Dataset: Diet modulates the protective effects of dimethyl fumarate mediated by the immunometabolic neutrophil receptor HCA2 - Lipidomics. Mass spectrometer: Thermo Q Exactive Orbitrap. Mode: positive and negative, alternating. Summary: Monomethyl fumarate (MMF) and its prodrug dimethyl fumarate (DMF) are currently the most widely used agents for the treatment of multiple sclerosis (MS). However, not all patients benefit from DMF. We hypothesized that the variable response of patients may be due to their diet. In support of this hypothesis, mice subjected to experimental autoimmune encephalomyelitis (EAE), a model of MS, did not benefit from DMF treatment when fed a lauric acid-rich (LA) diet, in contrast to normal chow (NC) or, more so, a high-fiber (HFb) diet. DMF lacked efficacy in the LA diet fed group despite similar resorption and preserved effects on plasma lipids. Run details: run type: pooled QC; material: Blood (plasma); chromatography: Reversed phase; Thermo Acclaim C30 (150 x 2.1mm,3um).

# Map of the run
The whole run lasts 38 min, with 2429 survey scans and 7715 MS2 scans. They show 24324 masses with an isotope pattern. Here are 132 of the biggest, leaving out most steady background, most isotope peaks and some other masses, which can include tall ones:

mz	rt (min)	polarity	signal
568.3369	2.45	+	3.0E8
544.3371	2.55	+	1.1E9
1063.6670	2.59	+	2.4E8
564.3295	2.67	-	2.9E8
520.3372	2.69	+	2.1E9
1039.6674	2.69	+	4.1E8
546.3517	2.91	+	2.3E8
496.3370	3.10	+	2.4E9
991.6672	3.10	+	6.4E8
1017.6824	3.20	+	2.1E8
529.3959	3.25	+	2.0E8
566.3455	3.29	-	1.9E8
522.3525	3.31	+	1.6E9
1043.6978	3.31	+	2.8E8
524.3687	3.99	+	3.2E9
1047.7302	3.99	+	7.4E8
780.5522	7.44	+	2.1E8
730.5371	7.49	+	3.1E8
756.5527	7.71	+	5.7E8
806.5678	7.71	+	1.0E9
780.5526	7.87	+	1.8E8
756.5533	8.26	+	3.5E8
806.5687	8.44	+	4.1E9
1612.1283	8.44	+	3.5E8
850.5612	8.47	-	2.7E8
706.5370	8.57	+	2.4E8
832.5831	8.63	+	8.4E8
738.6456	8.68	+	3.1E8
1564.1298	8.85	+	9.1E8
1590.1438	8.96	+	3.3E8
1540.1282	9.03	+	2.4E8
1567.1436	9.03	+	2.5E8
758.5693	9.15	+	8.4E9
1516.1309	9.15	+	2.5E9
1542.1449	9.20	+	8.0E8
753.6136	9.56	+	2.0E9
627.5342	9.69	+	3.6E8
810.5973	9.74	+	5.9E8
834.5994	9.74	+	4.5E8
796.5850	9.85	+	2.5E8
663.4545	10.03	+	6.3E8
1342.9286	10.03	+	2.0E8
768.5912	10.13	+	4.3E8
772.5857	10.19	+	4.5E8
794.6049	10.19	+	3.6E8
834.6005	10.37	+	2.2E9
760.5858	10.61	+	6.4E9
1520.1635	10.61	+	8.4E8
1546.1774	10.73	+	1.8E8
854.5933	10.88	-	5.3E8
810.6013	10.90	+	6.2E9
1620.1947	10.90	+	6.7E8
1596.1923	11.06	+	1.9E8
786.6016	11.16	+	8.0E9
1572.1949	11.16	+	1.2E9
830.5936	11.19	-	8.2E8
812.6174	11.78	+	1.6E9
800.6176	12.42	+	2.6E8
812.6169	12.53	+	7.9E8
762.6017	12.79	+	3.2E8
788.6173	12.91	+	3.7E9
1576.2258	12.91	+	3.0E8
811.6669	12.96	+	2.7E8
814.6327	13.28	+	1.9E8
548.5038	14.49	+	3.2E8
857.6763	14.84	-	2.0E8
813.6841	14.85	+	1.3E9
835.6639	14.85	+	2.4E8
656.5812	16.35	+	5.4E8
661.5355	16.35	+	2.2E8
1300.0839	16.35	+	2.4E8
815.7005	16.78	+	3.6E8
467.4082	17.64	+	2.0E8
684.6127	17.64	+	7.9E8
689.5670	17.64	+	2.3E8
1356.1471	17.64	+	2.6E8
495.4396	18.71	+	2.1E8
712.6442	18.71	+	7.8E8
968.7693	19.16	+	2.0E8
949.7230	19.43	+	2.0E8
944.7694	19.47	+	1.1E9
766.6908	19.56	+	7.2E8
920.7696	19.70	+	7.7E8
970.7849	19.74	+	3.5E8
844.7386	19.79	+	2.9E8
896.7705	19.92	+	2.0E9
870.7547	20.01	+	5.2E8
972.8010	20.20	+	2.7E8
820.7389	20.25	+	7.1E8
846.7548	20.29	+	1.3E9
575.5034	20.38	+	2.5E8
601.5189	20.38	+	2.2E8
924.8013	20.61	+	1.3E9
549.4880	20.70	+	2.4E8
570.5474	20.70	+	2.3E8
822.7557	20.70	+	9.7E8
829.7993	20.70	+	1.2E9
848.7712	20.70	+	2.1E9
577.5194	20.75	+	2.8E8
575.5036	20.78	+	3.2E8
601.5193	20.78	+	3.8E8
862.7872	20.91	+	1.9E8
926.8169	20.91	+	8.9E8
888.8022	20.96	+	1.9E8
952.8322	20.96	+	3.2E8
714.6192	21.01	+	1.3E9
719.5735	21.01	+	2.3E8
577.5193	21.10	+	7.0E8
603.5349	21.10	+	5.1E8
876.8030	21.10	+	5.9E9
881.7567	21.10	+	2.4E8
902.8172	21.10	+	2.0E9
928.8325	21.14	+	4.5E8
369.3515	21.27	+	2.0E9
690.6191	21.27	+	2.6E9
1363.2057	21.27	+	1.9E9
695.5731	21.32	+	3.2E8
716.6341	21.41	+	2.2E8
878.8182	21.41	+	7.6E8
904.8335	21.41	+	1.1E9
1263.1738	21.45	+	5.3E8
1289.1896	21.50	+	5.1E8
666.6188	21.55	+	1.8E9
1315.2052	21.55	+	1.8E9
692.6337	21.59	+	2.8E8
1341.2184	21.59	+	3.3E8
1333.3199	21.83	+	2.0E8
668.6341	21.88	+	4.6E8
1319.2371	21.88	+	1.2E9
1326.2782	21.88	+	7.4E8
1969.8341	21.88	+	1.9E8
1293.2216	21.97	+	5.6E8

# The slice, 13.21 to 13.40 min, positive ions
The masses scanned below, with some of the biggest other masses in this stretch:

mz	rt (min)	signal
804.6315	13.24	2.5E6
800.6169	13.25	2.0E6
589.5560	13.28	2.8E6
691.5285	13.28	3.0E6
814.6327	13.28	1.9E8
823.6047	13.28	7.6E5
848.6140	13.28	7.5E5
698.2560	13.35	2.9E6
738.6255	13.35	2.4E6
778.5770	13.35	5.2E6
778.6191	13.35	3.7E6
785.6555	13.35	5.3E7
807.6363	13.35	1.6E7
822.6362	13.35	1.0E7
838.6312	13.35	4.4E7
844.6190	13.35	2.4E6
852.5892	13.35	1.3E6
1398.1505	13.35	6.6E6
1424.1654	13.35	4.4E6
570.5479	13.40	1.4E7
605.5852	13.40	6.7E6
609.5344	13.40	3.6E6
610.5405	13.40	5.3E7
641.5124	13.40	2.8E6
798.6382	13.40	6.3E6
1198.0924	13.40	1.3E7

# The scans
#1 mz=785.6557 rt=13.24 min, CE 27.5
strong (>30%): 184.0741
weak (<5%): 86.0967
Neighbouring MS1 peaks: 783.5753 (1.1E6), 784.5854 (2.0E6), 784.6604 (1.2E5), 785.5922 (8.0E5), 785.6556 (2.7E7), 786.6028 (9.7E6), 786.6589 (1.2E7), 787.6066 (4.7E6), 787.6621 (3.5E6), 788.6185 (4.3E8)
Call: [M+H]+ of SM 40:2;O2, C45H89N2O6P. (p = 0.96).
Annotated peaks: 184.0741 C5H15NO4P+

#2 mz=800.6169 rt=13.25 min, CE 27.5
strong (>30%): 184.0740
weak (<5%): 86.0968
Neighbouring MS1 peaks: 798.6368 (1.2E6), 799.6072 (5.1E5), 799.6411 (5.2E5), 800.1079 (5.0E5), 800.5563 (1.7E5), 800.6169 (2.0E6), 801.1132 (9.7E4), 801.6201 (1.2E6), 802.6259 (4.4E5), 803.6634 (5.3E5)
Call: Ion formula C45H87NO8P+; adduct and structure open. (p = 1.00). Likely class: Glycerophospholipids.
Annotated peaks: 184.0740 C5H15NO4P+

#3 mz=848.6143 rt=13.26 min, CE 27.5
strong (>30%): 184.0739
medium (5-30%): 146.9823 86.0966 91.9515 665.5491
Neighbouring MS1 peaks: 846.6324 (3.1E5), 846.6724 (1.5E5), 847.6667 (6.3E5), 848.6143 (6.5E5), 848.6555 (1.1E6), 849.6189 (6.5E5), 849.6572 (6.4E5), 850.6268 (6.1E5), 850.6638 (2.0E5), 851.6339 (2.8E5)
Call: Ion C49H87NO8P+, likely [M+H]+ of C49H86NO8P; structure open. (p = 1.00). Likely class: Glycerophospholipids.
Annotated peaks: 86.0966 C5H12N+; 184.0739 C5H15NO4P+

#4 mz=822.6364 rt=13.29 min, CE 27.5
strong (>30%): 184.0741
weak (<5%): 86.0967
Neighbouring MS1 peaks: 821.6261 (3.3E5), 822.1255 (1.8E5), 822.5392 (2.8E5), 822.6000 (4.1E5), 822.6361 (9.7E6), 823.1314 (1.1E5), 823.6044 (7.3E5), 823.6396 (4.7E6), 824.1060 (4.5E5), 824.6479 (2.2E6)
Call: [M+H]+ of PC O-40:5, C48H88NO7P (rule-based lipid annotation). Only the total of carbons and double bonds is known.
Annotated peaks: 86.0967 C5H12N+; 184.0741 C5H15NO4P+

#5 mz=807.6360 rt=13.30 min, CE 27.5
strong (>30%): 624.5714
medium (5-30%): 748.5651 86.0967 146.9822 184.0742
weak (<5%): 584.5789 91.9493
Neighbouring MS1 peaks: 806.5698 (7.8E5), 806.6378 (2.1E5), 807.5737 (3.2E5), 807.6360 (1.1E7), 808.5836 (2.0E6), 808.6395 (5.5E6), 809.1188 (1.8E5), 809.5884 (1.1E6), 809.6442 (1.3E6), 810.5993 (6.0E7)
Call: Comes out with scan 1, and together they fit one molecule, C45H89N2O6P, as [M+H]+ there and [M+Na]+ here. [M+Na]+ of SM 40:2;O2, C45H89N2O6P. (p = 0.94).
Annotated peaks: 86.0967 C5H12N+; 146.9822 C2H5NaO4P+; 748.5651 C42H80NNaO6P+ loss of C3H9N

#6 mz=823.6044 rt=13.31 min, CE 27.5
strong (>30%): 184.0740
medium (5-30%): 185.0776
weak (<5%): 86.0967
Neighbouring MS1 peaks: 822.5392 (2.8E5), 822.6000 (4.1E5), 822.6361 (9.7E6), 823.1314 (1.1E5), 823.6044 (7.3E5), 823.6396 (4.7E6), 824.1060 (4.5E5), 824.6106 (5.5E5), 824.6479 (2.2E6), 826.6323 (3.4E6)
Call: Probably SM 40:2;O2, C45H89N2O6P, as [M+K]+. This ion alone may not settle the call. (p = 0.70) The spectrum may be mixed.
Annotated peaks: 86.0967 C5H12N+

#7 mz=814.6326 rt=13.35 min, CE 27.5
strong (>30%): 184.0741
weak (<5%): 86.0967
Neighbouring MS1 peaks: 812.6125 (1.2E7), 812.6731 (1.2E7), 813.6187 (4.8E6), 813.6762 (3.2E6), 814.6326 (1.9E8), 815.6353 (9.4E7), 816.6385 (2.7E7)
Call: Ion C46H89NO8P+, likely [M+H]+ of C46H88NO8P; structure open. (p = 0.93). Likely class: Glycerophospholipids.
Annotated peaks: 184.0741 C5H15NO4P+

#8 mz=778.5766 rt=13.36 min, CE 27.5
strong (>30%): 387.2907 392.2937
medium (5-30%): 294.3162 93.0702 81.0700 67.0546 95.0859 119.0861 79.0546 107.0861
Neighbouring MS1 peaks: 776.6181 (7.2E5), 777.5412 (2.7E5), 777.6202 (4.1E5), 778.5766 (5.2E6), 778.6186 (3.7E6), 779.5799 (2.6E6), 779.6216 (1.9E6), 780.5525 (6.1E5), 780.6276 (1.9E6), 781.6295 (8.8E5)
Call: Ion formula C45H81NO7P+; adduct and structure open. (p = 1.00). Likely class: Glycerophospholipids.
Annotated peaks: 67.0546 C5H7+; 79.0546 C6H7+; 81.0700 C6H9+; 93.0702 C7H9+; 95.0859 C7H11+; 107.0861 C8H11+; 119.0861 C9H11+; 294.3162 C20H40N+; 387.2907 C25H39O3+

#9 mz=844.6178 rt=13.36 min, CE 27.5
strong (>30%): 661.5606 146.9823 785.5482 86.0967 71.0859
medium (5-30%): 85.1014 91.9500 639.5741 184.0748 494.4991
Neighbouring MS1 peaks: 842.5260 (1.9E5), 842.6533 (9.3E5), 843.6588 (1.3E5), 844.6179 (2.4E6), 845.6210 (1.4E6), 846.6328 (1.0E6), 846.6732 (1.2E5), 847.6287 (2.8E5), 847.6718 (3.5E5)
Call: Appears at about the same time as scan 4, and the two masses fit one molecule, C48H88NO7P, as [M+H]+ there and [M+Na]+ here. That would make the ion C48H88NNaO7P+.
Annotated peaks: 71.0859 C5H11+; 85.1014 C6H13+; 86.0967 C5H12N+; 146.9823 C2H5NaO4P+; 661.5606 C45H73O3+; 785.5482 C45H79NaO7P+ loss of C3H9N

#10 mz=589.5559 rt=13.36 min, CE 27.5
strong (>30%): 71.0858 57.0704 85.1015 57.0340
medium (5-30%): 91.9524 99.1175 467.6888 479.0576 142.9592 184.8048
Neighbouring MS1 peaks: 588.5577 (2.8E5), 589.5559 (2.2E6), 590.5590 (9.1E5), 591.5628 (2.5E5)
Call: Ion formula C39H73O3+; adduct and structure open. (p = 0.96).
Annotated peaks: 57.0340 C3H5O+; 57.0704 C4H9+; 71.0858 C5H11+; 85.1015 C6H13+; 99.1175 C7H15+

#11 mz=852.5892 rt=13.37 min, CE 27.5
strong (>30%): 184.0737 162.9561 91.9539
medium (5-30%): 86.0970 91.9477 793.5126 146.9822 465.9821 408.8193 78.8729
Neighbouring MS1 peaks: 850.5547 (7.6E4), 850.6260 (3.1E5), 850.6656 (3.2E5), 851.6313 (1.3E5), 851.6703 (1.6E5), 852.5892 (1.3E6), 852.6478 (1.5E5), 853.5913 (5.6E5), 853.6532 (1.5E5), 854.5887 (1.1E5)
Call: Comes out with scan 7, and the two masses fit one molecule, C46H88NO8P, as [M+H]+ there and [M+K]+ here. Probably PC 38:2, C46H88NO8P, as [M+K]+. This ion alone may not settle the call. (p = 0.85).
Annotated peaks: 86.0970 C5H12N+; 162.9561 C2H5KO4P+; 793.5126 C43H79KO8P+ loss of C3H9N

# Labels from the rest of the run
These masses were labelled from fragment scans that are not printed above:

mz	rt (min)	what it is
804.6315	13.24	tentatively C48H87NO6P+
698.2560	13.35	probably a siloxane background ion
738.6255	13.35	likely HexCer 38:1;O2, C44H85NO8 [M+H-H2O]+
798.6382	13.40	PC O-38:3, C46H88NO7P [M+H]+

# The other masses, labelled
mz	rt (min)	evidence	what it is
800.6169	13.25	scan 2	C45H87NO8P+
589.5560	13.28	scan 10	C39H73O3+
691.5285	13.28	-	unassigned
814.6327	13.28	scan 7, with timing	probably [M+H]+ of the molecule that gives 852.5892 (likely PC 38:2)
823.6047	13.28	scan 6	likely SM 40:2;O2, C45H89N2O6P [M+K]+ (the spectrum may be mixed)
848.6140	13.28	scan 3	probably C49H86NO8P [M+H]+
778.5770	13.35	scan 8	C45H81NO7P+
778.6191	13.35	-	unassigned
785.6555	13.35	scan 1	SM 40:2;O2, C45H89N2O6P [M+H]+
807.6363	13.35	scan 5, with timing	probably [M+Na]+ of the molecule that gives 785.6555 (SM 40:2;O2)
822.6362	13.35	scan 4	PC O-40:5, C48H88NO7P [M+H]+
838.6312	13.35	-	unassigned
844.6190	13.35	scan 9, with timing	probably [M+Na]+ of the molecule that gives 822.6362 (PC O-40:5)
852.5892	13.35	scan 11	likely PC 38:2, C46H88NO8P [M+K]+
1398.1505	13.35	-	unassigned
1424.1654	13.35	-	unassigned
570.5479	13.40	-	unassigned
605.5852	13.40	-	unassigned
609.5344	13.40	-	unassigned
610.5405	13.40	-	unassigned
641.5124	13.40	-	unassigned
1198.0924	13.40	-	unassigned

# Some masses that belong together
- At 13.35 min, 2 masses probably come from one molecule, SM 40:2;O2 (C45H89N2O6P): 785.6555 [M+H]+ and 807.6363 [M+Na]+.
- At 13.35 min, 2 masses probably come from one molecule, PC O-40:5 (C48H88NO7P): 822.6362 [M+H]+ and 844.6190 [M+Na]+.
- At 13.35 min, 2 masses probably come from one molecule, likely PC 38:2 (C46H88NO8P): 852.5892 [M+K]+ and 814.6327 [M+H]+.